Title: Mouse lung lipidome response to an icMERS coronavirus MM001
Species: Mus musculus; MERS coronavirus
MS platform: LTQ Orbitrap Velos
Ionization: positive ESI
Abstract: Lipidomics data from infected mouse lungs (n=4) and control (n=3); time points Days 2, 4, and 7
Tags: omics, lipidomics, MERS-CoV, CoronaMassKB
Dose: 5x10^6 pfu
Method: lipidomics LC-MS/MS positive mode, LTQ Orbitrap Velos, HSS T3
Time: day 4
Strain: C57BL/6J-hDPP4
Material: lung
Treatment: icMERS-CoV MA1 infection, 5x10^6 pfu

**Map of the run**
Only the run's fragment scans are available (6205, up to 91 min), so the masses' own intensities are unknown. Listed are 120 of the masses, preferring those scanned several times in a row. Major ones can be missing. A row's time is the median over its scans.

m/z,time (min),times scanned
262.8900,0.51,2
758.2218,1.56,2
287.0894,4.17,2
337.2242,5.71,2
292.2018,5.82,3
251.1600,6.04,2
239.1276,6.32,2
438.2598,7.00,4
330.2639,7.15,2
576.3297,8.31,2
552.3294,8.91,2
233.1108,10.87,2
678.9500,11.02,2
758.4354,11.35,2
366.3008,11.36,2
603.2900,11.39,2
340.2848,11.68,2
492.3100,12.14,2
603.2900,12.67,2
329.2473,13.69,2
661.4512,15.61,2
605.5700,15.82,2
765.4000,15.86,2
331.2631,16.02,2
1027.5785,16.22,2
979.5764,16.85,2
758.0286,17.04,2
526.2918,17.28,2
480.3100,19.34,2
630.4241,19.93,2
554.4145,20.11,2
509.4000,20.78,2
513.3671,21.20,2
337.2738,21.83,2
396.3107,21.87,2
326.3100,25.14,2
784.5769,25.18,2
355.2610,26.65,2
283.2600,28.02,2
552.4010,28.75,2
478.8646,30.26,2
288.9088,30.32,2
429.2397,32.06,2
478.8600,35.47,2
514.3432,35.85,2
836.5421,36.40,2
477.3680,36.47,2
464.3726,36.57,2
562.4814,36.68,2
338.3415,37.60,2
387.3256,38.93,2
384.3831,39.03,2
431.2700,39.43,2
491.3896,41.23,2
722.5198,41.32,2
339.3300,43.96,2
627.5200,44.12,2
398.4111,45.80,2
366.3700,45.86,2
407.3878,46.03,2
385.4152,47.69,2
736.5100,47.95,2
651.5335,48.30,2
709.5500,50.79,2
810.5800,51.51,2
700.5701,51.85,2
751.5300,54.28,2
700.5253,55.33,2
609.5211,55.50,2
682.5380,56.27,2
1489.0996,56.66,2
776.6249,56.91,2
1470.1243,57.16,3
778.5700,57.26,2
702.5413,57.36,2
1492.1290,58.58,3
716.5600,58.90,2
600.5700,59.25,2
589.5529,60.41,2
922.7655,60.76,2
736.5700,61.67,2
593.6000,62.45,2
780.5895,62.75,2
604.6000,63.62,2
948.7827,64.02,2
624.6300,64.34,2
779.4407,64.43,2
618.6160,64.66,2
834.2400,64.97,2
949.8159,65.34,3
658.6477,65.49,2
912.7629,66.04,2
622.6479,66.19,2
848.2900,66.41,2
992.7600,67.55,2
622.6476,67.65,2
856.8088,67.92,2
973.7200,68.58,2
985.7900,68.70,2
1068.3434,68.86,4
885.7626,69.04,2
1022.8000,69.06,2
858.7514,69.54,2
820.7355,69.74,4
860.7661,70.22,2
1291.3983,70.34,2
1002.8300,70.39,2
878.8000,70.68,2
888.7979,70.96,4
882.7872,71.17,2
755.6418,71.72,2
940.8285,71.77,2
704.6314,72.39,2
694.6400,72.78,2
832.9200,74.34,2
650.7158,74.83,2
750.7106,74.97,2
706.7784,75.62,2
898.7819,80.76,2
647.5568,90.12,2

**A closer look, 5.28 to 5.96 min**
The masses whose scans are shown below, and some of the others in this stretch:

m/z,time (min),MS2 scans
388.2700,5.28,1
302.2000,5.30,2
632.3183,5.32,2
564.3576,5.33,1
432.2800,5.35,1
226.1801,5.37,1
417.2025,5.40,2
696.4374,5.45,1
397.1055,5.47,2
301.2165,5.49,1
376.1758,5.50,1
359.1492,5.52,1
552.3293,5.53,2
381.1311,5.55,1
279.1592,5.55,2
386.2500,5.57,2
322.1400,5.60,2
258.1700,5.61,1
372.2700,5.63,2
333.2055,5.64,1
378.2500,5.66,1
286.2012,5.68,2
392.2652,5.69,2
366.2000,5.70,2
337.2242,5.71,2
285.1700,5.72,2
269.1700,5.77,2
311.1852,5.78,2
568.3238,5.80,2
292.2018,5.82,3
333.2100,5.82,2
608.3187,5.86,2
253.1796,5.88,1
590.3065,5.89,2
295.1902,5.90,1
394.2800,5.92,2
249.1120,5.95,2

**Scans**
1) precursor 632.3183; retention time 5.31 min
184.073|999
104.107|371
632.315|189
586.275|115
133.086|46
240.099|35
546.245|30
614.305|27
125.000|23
Tentative composition C30H51NO11P+.
Annotated peaks: 632.315 C30H51NO11P+ precursor; 586.275 C28H45NO10P+ (loss of C2H6O); 184.073 C5H15NO4P+; 133.086 C6H13O3+; 104.107 C5H14NO+

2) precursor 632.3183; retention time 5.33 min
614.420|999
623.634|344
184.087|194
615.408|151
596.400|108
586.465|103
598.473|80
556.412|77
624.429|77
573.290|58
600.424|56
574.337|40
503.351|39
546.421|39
Tentative composition C30H51NO11P+. A better scan would help confirm this. Some main peaks are unassigned, so the spectrum may be mixed.

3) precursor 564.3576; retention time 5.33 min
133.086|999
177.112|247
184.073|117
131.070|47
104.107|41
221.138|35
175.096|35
[M+NH4]+ of C24H50O13: dodecaethylene glycol, OCCOCCOCCOCCOCCOCCOCCOCCOCCOCCOCCOCCO. Likely class: Organooxygen compounds.
Annotated peaks: 177.112 C8H17O4+ from *CCOCCOCCOCCO; 133.086 C6H13O3+ from *CCOCCOCCO; 131.070 C6H11O3+
Structure candidates for C24H50O13 [M+NH4]+, most likely first: dodecaethylene glycol, OCCOCCOCCOCCOCCOCCOCCOCCOCCOCCOCCOCCO 0.91; something else 0.09

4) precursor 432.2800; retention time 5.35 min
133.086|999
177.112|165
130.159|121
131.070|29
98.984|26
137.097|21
Nonaethylene glycol, OCCOCCOCCOCCOCCOCCOCCOCCOCCO or a close isomer (C18H38O10, [M+NH4]+).
Annotated peaks: 177.112 C8H17O4+; 133.086 C6H13O3+
Structure candidates for C18H38O10 [M+NH4]+, most likely first: Nonaethylene glycol, OCCOCCOCCOCCOCCOCCOCCOCCOCCO 0.44; something else 0.56

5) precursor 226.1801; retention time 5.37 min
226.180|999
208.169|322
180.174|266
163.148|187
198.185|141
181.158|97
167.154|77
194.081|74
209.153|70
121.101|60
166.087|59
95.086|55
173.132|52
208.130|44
Composition C13H24NO2+; not identified further.
Annotated peaks: 226.180 C13H24NO2+ precursor; 209.153 C13H21O2+ (loss of NH3); 208.169 C13H22NO+ (loss of H2O); 198.185 C12H24NO+ (loss of CO); 181.158 C12H21O+ (loss of CH3NO); 180.174 C12H22N+ (loss of CH2O2); 173.132 C13H17+ (loss of 2 H2O + NH3); 163.148 C12H19+ (loss of CH5NO2); 121.101 C9H13+; 95.086 C7H11+

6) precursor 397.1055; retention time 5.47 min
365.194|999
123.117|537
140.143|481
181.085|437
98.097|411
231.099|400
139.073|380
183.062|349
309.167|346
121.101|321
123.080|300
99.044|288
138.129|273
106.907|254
Small ions: 140.143 C9H18N+, 123.117 C9H15+, 121.101 C9H13+, 98.097 C6H12N+.

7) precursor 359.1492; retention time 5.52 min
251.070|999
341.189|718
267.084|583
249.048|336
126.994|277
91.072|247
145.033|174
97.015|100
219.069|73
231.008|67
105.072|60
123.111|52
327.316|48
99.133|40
Tentative composition C20H23O6+. A better scan would help confirm this. Some main peaks are unassigned, so the spectrum may be mixed.

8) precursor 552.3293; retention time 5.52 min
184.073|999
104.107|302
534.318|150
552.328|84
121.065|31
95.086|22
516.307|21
Tentatively the lipid LPC 18:2;O2 (C26H50NO9P, [M+H]+).
Annotated peaks: 552.328 C26H51NO9P+ precursor; 534.318 C26H49NO8P+ (loss of H2O); 184.073 C5H15NO4P+; 104.107 C5H14NO+

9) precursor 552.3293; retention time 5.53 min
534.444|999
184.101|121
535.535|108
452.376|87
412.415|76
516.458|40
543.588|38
Composition C26H51NO9P+; not identified further. A better scan would help confirm this. Some main peaks are unassigned, so the spectrum may be mixed.

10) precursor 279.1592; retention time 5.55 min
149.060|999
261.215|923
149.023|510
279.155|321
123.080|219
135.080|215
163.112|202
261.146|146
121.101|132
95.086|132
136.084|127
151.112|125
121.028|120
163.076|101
C16H23O4+; most likely C16H22O4 as [M+H]+. No structure assigned.
Annotated peaks: 163.112 C11H15O+; 163.076 C10H11O2+; 151.112 C10H15O+; 149.060 C9H9O2+; 149.023 C8H5O3+; 135.080 C9H11O+; 123.080 C8H11O+; 121.101 C9H13+; 121.028 C7H5O2+; 95.086 C7H11+
Structure candidates for C16H22O4 [M+H]+, most likely first: Dibutyl phthalate, CCCCOC(=O)c1ccccc1C(=O)OCCCC 0.48; something else 0.52

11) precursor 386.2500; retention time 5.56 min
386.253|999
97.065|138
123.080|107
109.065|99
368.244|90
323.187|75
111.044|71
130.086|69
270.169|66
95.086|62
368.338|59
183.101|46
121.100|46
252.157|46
Formula candidates: C20H36NO6+, score 0.10. Small ions: 95.086 C7H11+.

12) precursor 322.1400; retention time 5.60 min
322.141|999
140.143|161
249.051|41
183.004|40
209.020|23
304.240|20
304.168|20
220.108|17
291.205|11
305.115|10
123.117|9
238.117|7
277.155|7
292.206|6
Formula candidates: C15H20N3O5+, score 0.55. The first would be C15H19N3O5 as [M+H]+. Assuming C15H20N3O5+: fragments: 305.115 C15H17N2O5+, 249.051 C11H9N2O5+, 238.117 C11H16N3O3+, 220.108 C11H14N3O2+, 209.020 C8H5N2O5+, 123.117 C9H15+.

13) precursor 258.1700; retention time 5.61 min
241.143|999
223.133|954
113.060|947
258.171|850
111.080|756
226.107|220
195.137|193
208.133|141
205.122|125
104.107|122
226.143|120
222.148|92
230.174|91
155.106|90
Composition C13H24NO4+; not identified further.
Annotated peaks: 258.171 C13H24NO4+ precursor; 241.143 C13H21O4+ (loss of NH3); 230.174 C12H24NO3+ (loss of CO); 226.143 C12H20NO3+ (loss of CH4O); 223.133 C13H19O3+ (loss of H2O + NH3); 222.148 C13H20NO2+ (loss of 2 H2O); 208.133 C12H18NO2+; 205.122 C13H17O2+ (loss of 2 H2O + NH3); 195.137 C12H19O2+ (loss of CH5NO2); 155.106 C9H15O2+; 113.060 C6H9O2+; 111.080 C7H11O+

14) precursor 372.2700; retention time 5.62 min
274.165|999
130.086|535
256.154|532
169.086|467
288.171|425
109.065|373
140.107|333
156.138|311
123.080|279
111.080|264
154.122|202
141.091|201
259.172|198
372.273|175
No annotation.

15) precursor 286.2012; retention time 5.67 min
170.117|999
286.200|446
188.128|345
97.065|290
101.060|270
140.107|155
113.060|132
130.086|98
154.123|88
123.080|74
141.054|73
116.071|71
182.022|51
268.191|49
Tentative composition C15H28NO4+.
Annotated peaks: 286.200 C15H28NO4+ precursor; 268.191 C15H26NO3+ (loss of H2O); 188.128 C9H18NO3+ (loss of C6H10O); 170.117 C9H16NO2+; 154.123 C9H16NO+; 141.054 C7H9O3+; 140.107 C8H14NO+; 130.086 C6H12NO2+; 123.080 C8H11O+; 116.071 C5H10NO2+; 113.060 C6H9O2+; 101.060 C5H9O2+; 97.065 C6H9O+

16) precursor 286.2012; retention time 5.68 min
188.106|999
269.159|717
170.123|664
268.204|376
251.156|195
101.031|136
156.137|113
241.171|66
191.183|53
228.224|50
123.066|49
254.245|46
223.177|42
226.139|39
Tentative composition C15H28NO4+. Some main peaks are unassigned, so the spectrum may be mixed.

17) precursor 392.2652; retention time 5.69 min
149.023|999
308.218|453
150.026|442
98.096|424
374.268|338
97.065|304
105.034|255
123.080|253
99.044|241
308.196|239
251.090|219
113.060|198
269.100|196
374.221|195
Small ions: 98.096 C6H12N+.

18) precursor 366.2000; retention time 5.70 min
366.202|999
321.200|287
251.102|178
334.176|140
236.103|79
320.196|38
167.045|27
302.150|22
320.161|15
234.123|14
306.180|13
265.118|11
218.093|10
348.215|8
Tentative composition C18H28N3O5+.
Annotated peaks: 366.202 C18H28N3O5+ precursor; 334.176 C17H24N3O4+ (loss of CH4O); 320.196 C17H26N3O3+ (loss of CH2O2); 320.161 C16H22N3O4+ (loss of C2H6O); 306.180 C16H24N3O3+ (loss of C2H4O2); 302.150 C16H20N3O3+; 251.102 C12H15N2O4+; 236.103 C11H14N3O3+; 234.123 C12H16N3O2+; 167.045 C7H7N2O3+

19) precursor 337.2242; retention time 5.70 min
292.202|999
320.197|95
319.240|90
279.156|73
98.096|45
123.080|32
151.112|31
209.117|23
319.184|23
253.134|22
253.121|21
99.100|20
Formula candidates: C17H29N4O3+, score 0.76; C20H30N2NaO+, score 0.09. The first would be C17H28N4O3 as [M+H]+. Assuming C17H29N4O3+: assigned product ions: 320.197 C17H26N3O3+, 292.202 C16H26N3O2+, 98.096 C6H12N+. Precursor loses CH3NO to 292.202.

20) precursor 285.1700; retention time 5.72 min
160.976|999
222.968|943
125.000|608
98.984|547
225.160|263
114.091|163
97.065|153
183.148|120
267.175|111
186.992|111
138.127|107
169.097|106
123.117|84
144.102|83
Small ions: 138.127 C9H16N+, 123.117 C9H15+.

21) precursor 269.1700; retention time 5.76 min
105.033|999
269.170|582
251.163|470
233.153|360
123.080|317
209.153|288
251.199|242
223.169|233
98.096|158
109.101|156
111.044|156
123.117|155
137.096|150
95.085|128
Small ions: 123.117 C9H15+, 109.101 C8H13+, 98.096 C6H12N+, 95.085 C7H11+.

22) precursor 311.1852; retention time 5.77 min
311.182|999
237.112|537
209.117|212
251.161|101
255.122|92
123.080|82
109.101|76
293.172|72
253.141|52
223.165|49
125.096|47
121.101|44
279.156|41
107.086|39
Tentative composition C17H27O5+.
Annotated peaks: 311.182 C17H27O5+ precursor; 293.172 C17H25O4+ (loss of H2O); 255.122 C13H19O5+ (loss of C4H8); 237.112 C13H17O4+ (loss of C4H10O); 209.117 C12H17O3+; 125.096 C8H13O+; 123.080 C8H11O+; 121.101 C9H13+; 109.101 C8H13+; 107.086 C8H11+

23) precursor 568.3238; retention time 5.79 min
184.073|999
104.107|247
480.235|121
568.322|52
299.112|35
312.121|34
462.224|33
Tentatively the lipid PC 18:1;O2 (C26H50NO10P, [M+H]+).
Annotated peaks: 568.322 C26H51NO10P+ precursor; 480.235 C21H39NO9P+ (loss of C5H12O); 184.073 C5H15NO4P+; 104.107 C5H14NO+

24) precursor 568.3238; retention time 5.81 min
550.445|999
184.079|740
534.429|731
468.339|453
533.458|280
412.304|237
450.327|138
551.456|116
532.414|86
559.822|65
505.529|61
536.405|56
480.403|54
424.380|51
Tentative composition C26H51NO10P+. A better scan would help confirm this. Some main peaks are unassigned, so the spectrum may be mixed.

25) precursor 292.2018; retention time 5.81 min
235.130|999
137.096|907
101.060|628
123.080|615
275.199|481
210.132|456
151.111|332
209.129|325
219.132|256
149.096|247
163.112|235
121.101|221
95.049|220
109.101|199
Formula candidates: C16H26N3O2+, score 0.17. Small ions: 121.101 C9H13+, 109.101 C8H13+.

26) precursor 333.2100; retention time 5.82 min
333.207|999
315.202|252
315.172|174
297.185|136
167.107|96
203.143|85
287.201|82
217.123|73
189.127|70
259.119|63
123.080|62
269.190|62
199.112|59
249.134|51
Precursor loses H2O to 315.202.

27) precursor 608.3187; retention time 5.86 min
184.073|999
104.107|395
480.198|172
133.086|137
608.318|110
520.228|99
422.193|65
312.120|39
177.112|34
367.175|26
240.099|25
Tentative composition C28H51NO11P+.
Annotated peaks: 608.318 C28H51NO11P+ precursor; 520.228 C23H39NO10P+ (loss of C5H12O); 480.198 C20H35NO10P+; 422.193 C18H33NO8P+; 184.073 C5H15NO4P+; 133.086 C6H13O3+; 104.107 C5H14NO+
Structure candidates for C28H50NO11P [M+H]+, most likely first: 2-(prostaglandin G2)-glycero-3-phosphocholine, CCCCCC(C=CC1C2CC(OO2)C1CC=CCCCC(=O)OC(CO)COP(=O)([O-])OCC[N+](C)(C)C)OO 0.39; CCCCCC(O)C=CC1C(O)CC(O)C1CC=CCC(=O)OCC(COP(=O)([O-])OCC[N+](C)(C)C)OC(C)=O 0.04; something else 0.57

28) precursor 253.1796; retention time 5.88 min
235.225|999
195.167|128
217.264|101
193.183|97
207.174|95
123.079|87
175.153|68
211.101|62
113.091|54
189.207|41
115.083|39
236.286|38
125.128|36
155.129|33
Tentative composition C15H25O3+. A better scan would help confirm this. Some main peaks are unassigned, so the spectrum may be mixed.

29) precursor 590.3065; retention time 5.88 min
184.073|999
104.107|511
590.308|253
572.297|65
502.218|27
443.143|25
Tentative composition C28H49NO10P+.
Annotated peaks: 590.308 C28H49NO10P+ precursor; 572.297 C28H47NO9P+ (loss of H2O); 184.073 C5H15NO4P+; 104.107 C5H14NO+
Structure candidates, most likely first: 2-(prostaglandin G2)-glycero-3-phosphocholine, CCCCCC(C=CC1C2CC(OO2)C1CC=CCCCC(=O)OC(CO)COP(=O)([O-])OCC[N+](C)(C)C)OO as [M+H-H2O]+ 0.07; CCC=CCC(O)C=CC1C2CC(OO2)C1CC=CCCCC(=O)OC(CO)COP(=O)([O-])OCC[N+](C)(C)C as [M+H]+ (in silico) 0.04; something else 0.89

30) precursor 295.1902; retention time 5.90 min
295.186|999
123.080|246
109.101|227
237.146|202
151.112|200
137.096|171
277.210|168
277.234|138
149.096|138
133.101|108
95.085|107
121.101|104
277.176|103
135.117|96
Small ions: 135.117 C10H15+, 133.101 C10H13+, 121.101 C9H13+, 109.101 C8H13+, 95.085 C7H11+.

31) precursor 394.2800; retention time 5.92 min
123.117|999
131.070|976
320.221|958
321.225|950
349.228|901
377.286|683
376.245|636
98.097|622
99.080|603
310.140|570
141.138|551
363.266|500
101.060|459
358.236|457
Formula candidates: C19H40NO7+, score 0.19. Small ions: 141.138 C8H17N2+, 123.117 C9H15+, 98.097 C6H12N+.

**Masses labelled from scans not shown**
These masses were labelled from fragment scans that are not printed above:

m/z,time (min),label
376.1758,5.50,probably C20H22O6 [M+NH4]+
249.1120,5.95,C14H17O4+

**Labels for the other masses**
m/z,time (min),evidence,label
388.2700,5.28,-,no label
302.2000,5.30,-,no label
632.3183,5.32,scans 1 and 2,tentatively C30H51NO11P+
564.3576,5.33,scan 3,"dodecaethylene glycol, C24H50O13 [M+NH4]+, usually a lab contaminant"
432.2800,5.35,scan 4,"Nonaethylene glycol or an isomer, C18H38O10 [M+NH4]+, usually a lab contaminant"
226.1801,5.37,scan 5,C13H24NO2+
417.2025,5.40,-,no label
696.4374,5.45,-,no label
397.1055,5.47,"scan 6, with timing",probably [M+K]+ of the molecule that gives 376.1758 (C20H22O6)
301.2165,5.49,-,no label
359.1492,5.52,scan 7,tentatively C20H23O6+ (the spectrum may be mixed)
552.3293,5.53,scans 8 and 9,"tentatively LPC 18:2;O2, C26H50NO9P [M+H]+"
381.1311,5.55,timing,probably [M+Na]+ of the molecule that gives 376.1758 (C20H22O6)
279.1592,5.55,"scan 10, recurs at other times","probably C16H22O4 [M+H]+ (perhaps background, or a peak's tail)"
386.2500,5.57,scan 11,no label
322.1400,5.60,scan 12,no label
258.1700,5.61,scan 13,C13H24NO4+
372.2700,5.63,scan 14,no label
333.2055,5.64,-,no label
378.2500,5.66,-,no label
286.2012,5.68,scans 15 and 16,tentatively C15H28NO4+
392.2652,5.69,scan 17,no label
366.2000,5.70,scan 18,tentatively C18H28N3O5+
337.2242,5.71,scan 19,no label
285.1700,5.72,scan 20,no label
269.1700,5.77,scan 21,no label
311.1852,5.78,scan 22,tentatively C17H27O5+
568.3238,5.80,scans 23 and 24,"tentatively PC 18:1;O2, C26H50NO10P [M+H]+"
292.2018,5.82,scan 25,no label
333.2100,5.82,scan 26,no label
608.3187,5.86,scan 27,tentatively C28H51NO11P+
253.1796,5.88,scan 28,tentatively C15H25O3+ (the spectrum may be mixed)
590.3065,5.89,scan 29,tentatively C28H49NO10P+
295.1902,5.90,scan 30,no label
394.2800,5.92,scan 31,no label

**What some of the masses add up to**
- At 5.50 min, 3 masses probably come from one molecule, C20H22O6: 376.1758 [M+NH4]+, 381.1311 [M+Na]+ and 397.1055 [M+K]+.